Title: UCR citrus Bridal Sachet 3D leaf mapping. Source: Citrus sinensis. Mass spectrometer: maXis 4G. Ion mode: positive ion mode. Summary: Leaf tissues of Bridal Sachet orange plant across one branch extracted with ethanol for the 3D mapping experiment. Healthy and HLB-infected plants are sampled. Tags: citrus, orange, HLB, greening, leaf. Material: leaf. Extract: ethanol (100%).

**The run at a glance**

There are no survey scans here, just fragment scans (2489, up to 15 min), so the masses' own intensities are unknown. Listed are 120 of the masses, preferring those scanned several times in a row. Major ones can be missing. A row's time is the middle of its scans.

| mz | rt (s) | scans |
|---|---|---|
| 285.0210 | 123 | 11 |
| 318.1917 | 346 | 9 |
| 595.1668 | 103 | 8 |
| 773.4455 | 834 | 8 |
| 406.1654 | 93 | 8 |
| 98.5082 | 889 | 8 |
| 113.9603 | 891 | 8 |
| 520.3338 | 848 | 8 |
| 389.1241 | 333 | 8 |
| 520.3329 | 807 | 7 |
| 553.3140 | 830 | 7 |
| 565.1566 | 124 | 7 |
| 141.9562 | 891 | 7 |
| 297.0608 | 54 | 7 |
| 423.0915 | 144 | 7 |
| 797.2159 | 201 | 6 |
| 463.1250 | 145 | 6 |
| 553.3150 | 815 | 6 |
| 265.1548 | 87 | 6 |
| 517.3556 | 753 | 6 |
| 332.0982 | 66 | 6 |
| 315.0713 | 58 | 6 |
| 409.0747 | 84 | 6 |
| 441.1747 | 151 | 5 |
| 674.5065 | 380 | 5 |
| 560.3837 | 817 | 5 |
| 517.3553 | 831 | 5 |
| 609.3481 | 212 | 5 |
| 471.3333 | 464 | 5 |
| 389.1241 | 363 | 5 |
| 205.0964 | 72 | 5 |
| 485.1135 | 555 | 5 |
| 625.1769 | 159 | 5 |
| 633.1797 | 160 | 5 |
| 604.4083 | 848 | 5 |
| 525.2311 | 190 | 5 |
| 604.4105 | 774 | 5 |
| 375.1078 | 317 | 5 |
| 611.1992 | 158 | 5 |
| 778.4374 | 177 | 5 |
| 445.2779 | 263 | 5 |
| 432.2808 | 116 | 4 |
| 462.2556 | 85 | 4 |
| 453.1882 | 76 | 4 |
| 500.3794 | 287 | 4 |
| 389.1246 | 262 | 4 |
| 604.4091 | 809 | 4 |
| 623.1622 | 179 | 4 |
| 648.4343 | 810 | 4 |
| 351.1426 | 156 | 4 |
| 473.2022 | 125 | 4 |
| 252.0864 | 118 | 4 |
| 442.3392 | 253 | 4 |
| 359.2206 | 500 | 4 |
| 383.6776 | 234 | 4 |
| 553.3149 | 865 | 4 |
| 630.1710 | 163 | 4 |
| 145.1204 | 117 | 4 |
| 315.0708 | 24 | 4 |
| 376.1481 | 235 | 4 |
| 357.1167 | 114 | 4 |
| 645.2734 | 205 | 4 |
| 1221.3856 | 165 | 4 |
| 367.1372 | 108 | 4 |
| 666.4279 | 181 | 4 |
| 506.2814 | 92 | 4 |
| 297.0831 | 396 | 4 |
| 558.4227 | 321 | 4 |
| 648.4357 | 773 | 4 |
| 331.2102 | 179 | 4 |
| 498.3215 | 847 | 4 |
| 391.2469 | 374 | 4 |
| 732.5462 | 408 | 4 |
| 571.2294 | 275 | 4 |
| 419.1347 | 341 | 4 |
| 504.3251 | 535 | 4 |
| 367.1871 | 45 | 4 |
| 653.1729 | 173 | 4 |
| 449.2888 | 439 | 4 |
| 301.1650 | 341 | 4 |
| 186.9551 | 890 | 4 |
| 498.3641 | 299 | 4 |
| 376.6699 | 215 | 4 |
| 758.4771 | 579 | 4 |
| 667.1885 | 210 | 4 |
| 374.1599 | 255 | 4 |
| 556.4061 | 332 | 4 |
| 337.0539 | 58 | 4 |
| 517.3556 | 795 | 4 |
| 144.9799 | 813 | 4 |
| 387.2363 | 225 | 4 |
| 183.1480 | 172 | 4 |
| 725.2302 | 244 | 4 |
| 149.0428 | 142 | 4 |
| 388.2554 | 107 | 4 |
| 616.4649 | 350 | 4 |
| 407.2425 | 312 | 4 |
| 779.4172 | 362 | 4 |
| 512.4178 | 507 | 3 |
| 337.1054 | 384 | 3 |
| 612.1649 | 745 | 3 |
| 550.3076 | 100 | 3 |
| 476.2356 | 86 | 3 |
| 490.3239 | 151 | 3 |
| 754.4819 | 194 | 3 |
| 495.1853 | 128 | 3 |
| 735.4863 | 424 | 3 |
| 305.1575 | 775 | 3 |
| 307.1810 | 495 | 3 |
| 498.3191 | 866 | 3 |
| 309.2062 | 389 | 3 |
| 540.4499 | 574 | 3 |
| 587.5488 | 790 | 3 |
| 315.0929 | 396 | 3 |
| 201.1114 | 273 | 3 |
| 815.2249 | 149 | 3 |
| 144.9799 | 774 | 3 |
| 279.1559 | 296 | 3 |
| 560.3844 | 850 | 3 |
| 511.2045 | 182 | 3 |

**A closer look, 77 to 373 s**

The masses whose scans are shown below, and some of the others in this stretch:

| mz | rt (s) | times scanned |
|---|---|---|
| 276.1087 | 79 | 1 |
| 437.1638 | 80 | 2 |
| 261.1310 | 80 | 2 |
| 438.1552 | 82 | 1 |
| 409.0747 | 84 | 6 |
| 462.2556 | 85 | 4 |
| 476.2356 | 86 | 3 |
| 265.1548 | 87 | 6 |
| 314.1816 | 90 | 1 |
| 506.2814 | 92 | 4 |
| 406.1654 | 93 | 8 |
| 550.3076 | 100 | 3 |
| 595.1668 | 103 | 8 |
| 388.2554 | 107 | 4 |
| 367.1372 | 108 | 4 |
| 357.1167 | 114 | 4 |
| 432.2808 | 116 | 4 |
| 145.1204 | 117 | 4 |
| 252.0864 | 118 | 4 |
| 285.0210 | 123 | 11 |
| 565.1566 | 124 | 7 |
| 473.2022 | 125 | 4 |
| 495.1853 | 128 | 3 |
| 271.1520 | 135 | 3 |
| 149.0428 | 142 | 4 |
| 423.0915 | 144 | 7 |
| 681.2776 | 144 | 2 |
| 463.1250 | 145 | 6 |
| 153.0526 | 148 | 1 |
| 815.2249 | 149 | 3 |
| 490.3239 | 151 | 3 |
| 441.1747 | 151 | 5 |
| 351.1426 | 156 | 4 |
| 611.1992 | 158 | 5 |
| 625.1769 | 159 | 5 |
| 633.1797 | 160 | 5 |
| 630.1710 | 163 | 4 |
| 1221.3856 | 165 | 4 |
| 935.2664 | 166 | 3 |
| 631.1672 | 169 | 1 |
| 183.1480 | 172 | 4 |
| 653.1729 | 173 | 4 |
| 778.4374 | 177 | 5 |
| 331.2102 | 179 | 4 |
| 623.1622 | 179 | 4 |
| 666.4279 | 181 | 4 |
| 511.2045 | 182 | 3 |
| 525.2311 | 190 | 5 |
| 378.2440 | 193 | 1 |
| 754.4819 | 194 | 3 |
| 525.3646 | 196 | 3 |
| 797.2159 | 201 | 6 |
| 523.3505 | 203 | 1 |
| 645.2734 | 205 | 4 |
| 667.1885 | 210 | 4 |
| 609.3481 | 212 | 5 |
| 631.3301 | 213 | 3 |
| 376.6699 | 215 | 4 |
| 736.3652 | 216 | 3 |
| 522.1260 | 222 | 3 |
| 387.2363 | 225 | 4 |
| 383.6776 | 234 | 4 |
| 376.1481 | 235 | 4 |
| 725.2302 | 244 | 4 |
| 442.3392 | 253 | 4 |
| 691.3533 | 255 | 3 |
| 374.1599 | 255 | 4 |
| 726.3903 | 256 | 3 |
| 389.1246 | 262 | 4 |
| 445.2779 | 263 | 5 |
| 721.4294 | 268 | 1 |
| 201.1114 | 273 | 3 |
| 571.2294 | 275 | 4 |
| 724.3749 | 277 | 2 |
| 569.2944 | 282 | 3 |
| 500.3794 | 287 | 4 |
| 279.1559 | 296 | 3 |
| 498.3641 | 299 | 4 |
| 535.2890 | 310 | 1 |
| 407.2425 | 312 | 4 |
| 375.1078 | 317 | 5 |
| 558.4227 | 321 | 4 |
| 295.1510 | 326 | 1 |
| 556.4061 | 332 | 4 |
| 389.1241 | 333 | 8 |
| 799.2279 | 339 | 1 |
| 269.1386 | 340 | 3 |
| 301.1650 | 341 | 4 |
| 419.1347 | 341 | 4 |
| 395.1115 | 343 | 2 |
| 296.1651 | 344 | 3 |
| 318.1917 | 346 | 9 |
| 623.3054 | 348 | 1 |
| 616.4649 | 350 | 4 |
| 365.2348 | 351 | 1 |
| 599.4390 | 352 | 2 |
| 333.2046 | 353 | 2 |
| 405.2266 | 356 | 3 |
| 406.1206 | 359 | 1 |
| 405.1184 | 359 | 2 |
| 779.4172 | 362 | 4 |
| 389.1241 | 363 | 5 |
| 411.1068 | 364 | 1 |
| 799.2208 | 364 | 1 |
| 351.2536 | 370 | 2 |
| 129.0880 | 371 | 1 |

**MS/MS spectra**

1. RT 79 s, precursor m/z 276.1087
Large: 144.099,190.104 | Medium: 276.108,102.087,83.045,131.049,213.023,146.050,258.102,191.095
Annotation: Best ion formula, uncertain: C11H18NO7+. This scan alone may not settle the call.

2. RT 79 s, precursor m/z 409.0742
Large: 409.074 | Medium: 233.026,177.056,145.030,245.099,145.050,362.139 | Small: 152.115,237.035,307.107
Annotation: Best ion formula, uncertain: C16H18NaO11+.

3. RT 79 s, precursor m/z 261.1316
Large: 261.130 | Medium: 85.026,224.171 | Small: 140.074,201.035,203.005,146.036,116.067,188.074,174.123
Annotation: Ion formula C10H22NaO6+; adduct and structure open. This ion alone may not settle the call.

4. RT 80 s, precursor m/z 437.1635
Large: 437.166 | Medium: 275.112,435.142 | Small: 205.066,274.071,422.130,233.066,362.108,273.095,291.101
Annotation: Ion formula C16H30NaO12+; adduct and structure open. This ion alone may not settle the call.

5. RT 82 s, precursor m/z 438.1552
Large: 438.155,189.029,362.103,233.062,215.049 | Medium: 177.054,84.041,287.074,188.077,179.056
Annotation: No confident match or formula.

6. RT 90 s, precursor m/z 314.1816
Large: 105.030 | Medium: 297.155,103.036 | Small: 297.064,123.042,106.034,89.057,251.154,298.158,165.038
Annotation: Neutral losses: NH3 to 297.155.

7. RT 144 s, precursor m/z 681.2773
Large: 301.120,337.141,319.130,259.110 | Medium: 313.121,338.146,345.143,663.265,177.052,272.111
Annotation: Neutral losses: H2O to 663.265. Formula candidates: C34H41N4O11+, score 0.13.

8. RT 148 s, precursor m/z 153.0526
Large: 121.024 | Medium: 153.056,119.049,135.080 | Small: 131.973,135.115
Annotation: Best ion formula, uncertain: C6H10NaO3+.
Fragment ions:
- 121.024 C5H6NaO2+ (CH4O lost)
Ranked candidates for C6H10O3 [M+Na]+:
- Methyl levulinate, COC(=O)CCC(C)=O, p=43%
- not listed, p=57%

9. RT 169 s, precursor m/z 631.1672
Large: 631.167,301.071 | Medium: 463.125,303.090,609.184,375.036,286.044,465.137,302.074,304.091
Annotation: [M+Na]+ of C28H32O15; a weak lead is Diosmin, COc1ccc(-c2cc(=O)c3c(O)cc(OC4OC(COC5OC(C)C(O)C(O)C5O)C(O)C(O)C4O)cc3o2)cc1O or something close to it. This scan alone may not settle the call.
Fragment ions:
- 631.167 C28H32NaO15+ precursor
- 463.125 C22H23O11+ (C6H9NaO4 lost)
- 303.090 C9H19O11+
- 301.071 C16H13O6+
Ranked candidates for C28H32O15 [M+Na]+:
- Diosmin, COc1ccc(-c2cc(=O)c3c(O)cc(OC4OC(COC5OC(C)C(O)C(O)C5O)C(O)C(O)C4O)cc3o2)cc1O, p=7%
- COc1ccc(-c2cc(=O)c3c(O)cc(OC4OCC(O)(COC5OC(C)C(O)C(O)C5O)C(O)C4O)cc3o2)cc1O, p=6%
- COc1ccc(-c2cc(=O)c3c(O)cc(OC4OC(COC5OC(C)C(O)C(O)C5O)C(O)C(O)C4O)c(O)c3o2)cc1, p=4%
- COc1ccc(-c2cc(=O)c3c(O)cc(OC4OC(COC5CC(O)C(O)C(CO)O5)C(O)C(O)C4O)cc3o2)cc1O, p=3%
- not listed, p=80%

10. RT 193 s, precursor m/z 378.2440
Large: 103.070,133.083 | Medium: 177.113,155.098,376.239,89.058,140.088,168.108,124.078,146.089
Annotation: Small ions: 89.058 C4H9O2+.

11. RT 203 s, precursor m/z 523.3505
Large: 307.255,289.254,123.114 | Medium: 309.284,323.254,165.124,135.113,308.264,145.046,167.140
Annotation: Unassigned.

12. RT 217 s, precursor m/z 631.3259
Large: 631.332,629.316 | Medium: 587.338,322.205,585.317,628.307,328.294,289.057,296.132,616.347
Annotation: Neutral losses: CO2 to 587.338, CH2O2 to 585.317.

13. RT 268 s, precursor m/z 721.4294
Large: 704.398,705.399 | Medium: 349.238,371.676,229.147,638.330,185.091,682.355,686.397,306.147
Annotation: Best ion formula, uncertain: C34H57N8O9+. This ion alone may not settle the call.
Fragment ions:
- 704.398 C34H54N7O9+ (NH3 lost)
- 185.091 C8H13N2O3+

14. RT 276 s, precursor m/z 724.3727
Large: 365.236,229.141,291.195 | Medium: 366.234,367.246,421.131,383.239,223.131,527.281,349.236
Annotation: Best ion formula, uncertain: C33H58NO16+. This ion alone may not settle the call.
Fragment ions:
- 527.281 C27H43O10+ (C6H15NO6 lost)
- 421.131 C17H25O12+
- 367.246 C21H35O5+
- 349.236 C21H33O4+
- 291.195 C18H27O3+
- 229.141 C12H21O4+
- 223.131 C13H19O3+

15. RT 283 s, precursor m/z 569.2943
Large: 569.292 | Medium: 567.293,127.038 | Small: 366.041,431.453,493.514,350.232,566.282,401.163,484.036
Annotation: Best ion formula, uncertain: C27H46NaO11+. The call may need more than this one scan.

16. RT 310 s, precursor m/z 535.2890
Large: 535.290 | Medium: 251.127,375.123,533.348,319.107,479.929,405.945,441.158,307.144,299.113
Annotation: Best ion formula, uncertain: C27H44NaO9+. This ion alone may not settle the call.

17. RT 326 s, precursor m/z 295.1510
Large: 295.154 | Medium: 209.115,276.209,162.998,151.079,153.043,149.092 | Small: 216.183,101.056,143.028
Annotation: Neutral losses: C6H10O4 to 149.092.

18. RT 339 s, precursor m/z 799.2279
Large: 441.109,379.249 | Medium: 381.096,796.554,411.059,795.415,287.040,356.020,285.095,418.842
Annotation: [2M+Na]+ of C20H20O8; a weak lead is Artemetin, COc1ccc(-c2oc3cc(OC)c(OC)c(O)c3c(=O)c2OC)cc1OC or something close to it. This ion alone may not settle the call.
Fragment ions:
- 287.040 C11H11O9+

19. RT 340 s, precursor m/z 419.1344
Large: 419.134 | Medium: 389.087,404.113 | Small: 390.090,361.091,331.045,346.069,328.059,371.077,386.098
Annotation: [M+H]+ of C21H22O9; a weak lead is 7-Hydroxy-3,3',4',5,6,8-hexamethoxyflavone, COc1ccc(-c2oc3c(OC)c(O)c(OC)c(OC)c3c(=O)c2OC)cc1OC or something close to it. Likely class: Flavonoids.
Fragment ions:
- 419.134 C21H23O9+ precursor
- 389.087 C19H17O9+ (C2H6 lost)
- 371.077 C19H15O8+
- 361.091 C18H17O8+ (C3H6O lost)
- 331.045 C16H11O8+ (C5H12O lost)

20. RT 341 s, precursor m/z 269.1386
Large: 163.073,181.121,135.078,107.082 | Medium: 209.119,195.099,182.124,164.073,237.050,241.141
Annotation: Ion formula C14H21O5+; adduct and structure open. This scan alone may not settle the call.

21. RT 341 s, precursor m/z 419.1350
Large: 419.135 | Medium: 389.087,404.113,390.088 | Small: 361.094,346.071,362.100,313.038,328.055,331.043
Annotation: [M+H]+ of C21H22O9; a weak lead is 7-Hydroxy-3,3',4',5,6,8-hexamethoxyflavone, COc1ccc(-c2oc3c(OC)c(O)c(OC)c(OC)c3c(=O)c2OC)cc1OC or something close to it. Likely class: Flavonoids.
Fragment ions:
- 419.135 C21H23O9+ precursor
- 389.087 C19H17O9+ (C2H6 lost)
- 361.094 C18H17O8+ (C3H6O lost)
- 331.043 C16H11O8+ (C5H12O lost)

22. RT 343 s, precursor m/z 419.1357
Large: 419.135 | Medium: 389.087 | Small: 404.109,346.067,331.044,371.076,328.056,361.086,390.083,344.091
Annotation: [M+H]+ of C21H22O9; a weak lead is COc1ccc(-c2oc3c(OC)c(OC)c(OC)c(O)c3c(=O)c2OC)cc1OC or something close to it. Likely class: Flavonoids.
Fragment ions:
- 419.135 C21H23O9+ precursor
- 389.087 C19H17O9+ (C2H6 lost)
- 371.076 C19H15O8+
- 331.044 C16H11O8+ (C5H12O lost)

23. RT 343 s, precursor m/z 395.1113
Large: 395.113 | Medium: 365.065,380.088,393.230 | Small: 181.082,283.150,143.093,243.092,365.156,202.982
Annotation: Best ion formula, uncertain: C20H20NaO7+. This scan alone may not settle the call.

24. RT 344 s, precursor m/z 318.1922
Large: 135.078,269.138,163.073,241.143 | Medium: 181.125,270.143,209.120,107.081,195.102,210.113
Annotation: Ion formula C15H28NO6+; adduct and structure open. This scan alone may not settle the call. Much of the strong signal is not assigned to this ion.

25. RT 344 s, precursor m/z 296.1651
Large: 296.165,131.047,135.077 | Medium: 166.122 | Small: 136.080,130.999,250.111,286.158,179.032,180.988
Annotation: Best ion formula, uncertain: C19H22NO2+. This scan alone may not settle the call.

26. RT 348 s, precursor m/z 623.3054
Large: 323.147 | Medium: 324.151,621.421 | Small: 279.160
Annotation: Best ion formula, uncertain: C30H48NaO12+.

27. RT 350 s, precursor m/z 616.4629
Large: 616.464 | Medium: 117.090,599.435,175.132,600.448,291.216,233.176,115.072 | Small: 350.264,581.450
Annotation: Best ion formula, uncertain: C30H66NO11+. This scan alone may not settle the call.
Fragment ions:
- 616.464 C30H66NO11+ precursor
- 599.435 C30H63O11+ (NH3 lost)
- 291.216 C15H31O5+
- 175.132 C9H19O3+
- 117.090 C6H13O2+

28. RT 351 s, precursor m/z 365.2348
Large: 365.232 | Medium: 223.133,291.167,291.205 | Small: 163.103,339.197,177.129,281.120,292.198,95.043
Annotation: Best ion formula, uncertain: C21H33O5+. This scan alone may not settle the call.

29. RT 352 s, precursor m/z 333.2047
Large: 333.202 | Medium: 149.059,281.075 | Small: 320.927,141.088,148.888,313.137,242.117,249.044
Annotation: Best ion formula, uncertain: C20H29O4+. This scan alone may not settle the call.

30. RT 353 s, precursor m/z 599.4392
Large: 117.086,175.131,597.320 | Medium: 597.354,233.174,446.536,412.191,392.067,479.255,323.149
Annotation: Ion formula C30H63O11+; adduct and structure open. This scan alone may not settle the call. Much of the strong signal is not assigned to this ion.

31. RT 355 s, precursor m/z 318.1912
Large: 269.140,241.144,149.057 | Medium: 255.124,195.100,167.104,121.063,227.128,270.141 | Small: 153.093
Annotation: Ion formula C15H28NO6+; adduct and structure open. This scan alone may not settle the call.

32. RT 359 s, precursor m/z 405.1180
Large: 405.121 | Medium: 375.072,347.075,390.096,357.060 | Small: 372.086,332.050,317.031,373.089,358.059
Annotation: C20H21O9+; most likely C20H20O9 as [M+H]+. No structure assigned.
Fragment ions:
- 405.121 C20H21O9+ precursor
- 375.072 C18H15O9+ (C2H6 lost)
- 373.089 C19H17O8+ (CH4O lost)
- 357.060 C18H13O8+
- 347.075 C17H15O8+ (C3H6O lost)
Ranked candidates for C20H20O9 [M+H]+:
- COc1ccc(-c2oc3c(OC)c(OC)c(O)c(O)c3c(=O)c2OC)cc1OC, p=16%
- 5,7-Dihydroxy-3,6,8,3',4'-pentamethoxyflavone, COc1ccc(-c2oc3c(OC)c(O)c(OC)c(O)c3c(=O)c2OC)cc1OC, p=11%
- 3,5-dihydroxy-6,7,8,3',4'-pentamethoxyflavone, COc1ccc(-c2oc3c(OC)c(OC)c(OC)c(O)c3c(=O)c2O)cc1OC, p=4%
- not listed, p=69%

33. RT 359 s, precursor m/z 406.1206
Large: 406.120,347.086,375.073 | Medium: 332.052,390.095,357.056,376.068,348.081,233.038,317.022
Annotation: Ion formula C20H21O9+; adduct and structure open. What was isolated is the M+1 isotope of that ion.

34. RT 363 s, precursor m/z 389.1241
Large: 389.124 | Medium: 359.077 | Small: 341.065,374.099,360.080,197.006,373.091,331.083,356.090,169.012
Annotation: Putatively 5-Demethylnobiletin (C20H20O8, [M+H]+): COc1ccc(-c2cc(=O)c3c(O)c(OC)c(OC)c(OC)c3o2)cc1OC.
Fragment ions:
- 389.124 C20H21O8+ precursor
- 373.091 C19H17O8+ (CH4 lost)
- 359.077 C18H15O8+ (C2H6 lost)
- 341.065 C18H13O7+
- 331.083 C17H15O7+ (C3H6O lost)
- 197.006 C8H5O6+ (C12H16O2 lost)
- 169.012 C7H5O5+

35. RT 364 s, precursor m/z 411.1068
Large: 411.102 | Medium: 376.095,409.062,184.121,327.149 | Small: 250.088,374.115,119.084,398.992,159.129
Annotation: Comes out with scan 34, and together they fit one molecule, C20H20O8, as [M+H]+ there and [M+Na]+ here. That would make the ion C20H20NaO8+.

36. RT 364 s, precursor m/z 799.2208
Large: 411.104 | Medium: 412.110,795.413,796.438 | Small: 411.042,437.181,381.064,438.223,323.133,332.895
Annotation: Elutes with scan 34, and together they fit one molecule, C20H20O8, as [M+H]+ there and [2M+Na]+ here. The ion is then C40H40NaO16+.

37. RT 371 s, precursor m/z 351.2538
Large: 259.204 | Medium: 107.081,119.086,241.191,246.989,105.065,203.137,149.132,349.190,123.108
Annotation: Best ion formula, uncertain: C21H35O4+. Much of the strong signal is not assigned to this ion.

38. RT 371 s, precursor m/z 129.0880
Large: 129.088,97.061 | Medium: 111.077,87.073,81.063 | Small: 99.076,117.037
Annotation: Neutral losses: H2O to 111.077, CH4O to 97.061.

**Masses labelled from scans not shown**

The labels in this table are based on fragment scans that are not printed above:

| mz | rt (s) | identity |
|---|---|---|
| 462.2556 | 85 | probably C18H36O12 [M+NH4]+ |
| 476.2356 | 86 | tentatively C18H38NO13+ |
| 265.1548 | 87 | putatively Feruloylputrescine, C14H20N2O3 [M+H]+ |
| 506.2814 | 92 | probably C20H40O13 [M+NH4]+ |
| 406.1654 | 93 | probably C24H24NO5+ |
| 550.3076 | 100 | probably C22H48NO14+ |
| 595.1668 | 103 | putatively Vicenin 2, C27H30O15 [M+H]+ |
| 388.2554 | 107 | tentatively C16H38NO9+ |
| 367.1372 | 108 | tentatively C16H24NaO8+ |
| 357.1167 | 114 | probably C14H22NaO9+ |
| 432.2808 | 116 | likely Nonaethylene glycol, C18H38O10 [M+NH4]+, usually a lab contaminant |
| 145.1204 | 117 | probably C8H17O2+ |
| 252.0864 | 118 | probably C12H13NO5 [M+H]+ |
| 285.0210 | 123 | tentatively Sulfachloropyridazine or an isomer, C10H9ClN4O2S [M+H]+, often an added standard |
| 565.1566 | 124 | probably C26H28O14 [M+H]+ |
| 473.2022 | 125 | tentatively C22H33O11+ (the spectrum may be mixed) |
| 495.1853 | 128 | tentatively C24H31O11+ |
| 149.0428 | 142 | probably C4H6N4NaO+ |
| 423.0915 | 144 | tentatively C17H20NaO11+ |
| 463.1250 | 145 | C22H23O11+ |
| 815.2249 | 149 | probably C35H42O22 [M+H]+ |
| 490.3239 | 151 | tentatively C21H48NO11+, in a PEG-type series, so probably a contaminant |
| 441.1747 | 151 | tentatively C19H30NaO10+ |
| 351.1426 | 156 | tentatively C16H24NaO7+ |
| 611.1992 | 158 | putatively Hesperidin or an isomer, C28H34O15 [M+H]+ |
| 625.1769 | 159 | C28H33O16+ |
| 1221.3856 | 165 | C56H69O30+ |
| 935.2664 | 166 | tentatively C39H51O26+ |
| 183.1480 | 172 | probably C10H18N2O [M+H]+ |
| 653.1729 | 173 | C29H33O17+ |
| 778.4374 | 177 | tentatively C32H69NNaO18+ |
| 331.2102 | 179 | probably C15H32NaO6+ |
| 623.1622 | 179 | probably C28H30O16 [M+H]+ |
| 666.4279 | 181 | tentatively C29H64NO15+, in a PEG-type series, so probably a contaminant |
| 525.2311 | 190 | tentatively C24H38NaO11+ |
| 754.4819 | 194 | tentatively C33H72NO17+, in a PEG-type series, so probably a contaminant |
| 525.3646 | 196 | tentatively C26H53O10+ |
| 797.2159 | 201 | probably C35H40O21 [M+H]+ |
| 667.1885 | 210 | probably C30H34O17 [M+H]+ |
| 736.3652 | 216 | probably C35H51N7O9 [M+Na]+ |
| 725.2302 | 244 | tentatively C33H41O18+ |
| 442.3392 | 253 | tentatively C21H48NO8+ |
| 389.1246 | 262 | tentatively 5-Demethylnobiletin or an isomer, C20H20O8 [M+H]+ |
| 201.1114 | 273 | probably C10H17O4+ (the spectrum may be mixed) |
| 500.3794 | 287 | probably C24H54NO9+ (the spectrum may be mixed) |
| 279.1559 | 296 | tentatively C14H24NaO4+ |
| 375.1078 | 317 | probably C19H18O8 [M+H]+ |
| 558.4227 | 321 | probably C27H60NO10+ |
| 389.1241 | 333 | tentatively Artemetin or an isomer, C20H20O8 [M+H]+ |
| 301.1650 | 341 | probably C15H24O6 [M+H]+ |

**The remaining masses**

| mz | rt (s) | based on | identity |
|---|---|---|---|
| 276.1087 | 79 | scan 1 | tentatively C11H18NO7+ |
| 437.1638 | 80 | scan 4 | probably C16H30NaO12+ |
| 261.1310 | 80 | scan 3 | probably C10H22NaO6+ |
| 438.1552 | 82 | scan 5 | unknown |
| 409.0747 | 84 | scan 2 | tentatively C16H18NaO11+ |
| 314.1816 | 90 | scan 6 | unknown |
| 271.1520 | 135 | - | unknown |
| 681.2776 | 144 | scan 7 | unknown |
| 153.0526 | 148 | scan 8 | tentatively C6H10NaO3+ |
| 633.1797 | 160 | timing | probably [M+Na]+ of the molecule that gives 611.1992 (putatively Hesperidin or an isomer) |
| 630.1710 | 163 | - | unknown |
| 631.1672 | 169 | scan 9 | tentatively Diosmin or an isomer, C28H32O15 [M+Na]+ |
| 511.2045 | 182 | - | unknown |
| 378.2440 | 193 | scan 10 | unknown |
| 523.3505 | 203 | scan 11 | unknown |
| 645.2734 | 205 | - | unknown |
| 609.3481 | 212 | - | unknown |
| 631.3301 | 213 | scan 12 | unknown |
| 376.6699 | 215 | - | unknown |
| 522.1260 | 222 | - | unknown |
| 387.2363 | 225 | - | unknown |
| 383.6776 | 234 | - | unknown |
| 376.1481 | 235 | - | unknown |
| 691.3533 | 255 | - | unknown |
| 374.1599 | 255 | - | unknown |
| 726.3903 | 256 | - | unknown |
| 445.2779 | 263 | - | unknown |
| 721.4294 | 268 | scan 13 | tentatively C34H57N8O9+ |
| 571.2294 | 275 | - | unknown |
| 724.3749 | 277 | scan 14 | tentatively C33H58NO16+ |
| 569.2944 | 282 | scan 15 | tentatively C27H46NaO11+ |
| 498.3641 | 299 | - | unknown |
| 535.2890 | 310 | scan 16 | tentatively C27H44NaO9+ |
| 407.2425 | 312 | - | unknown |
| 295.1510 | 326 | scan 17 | unknown |
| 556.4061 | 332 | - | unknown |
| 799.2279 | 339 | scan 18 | tentatively Artemetin or an isomer, C20H20O8 [2M+Na]+ |
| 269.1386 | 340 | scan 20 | probably C14H21O5+ |
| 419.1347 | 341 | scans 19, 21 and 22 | tentatively 7-Hydroxy-3,3',4',5,6,8-hexamethoxyflavone or an isomer, C21H22O9 [M+H]+ |
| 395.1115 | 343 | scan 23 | tentatively C20H20NaO7+ |
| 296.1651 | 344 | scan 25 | tentatively C19H22NO2+ |
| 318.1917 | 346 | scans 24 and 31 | probably C15H28NO6+ (the spectrum may be mixed) |
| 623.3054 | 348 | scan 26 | tentatively C30H48NaO12+ |
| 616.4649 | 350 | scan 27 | tentatively C30H66NO11+ |
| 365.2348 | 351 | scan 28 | tentatively C21H33O5+ |
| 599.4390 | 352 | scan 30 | probably C30H63O11+ (the spectrum may be mixed) |
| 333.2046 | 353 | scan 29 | tentatively C20H29O4+ |
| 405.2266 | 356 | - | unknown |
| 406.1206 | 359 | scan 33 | perhaps an isotope peak of C20H21O9+ |
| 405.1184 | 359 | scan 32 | probably C20H20O9 [M+H]+ |
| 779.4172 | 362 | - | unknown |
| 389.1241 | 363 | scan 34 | putatively 5-Demethylnobiletin, C20H20O8 [M+H]+ |
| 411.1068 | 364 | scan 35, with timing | probably [M+Na]+ of the molecule that gives 389.1241 (putatively 5-Demethylnobiletin) |
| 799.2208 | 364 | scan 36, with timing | probably [2M+Na]+ of the molecule that gives 389.1241 (putatively 5-Demethylnobiletin) |
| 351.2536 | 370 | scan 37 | tentatively C21H35O4+ (the spectrum may be mixed) |
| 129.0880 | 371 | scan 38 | unknown |

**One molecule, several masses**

- At 158 s, 2 masses probably come from one molecule, putatively Hesperidin or an isomer (C28H34O15): 611.1992 [M+H]+ and 633.1797 [M+Na]+.
- At 363 s, 3 masses probably come from one molecule, putatively 5-Demethylnobiletin (C20H20O8): 389.1241 [M+H]+, 411.1068 [M+Na]+ and 799.2208 [2M+Na]+.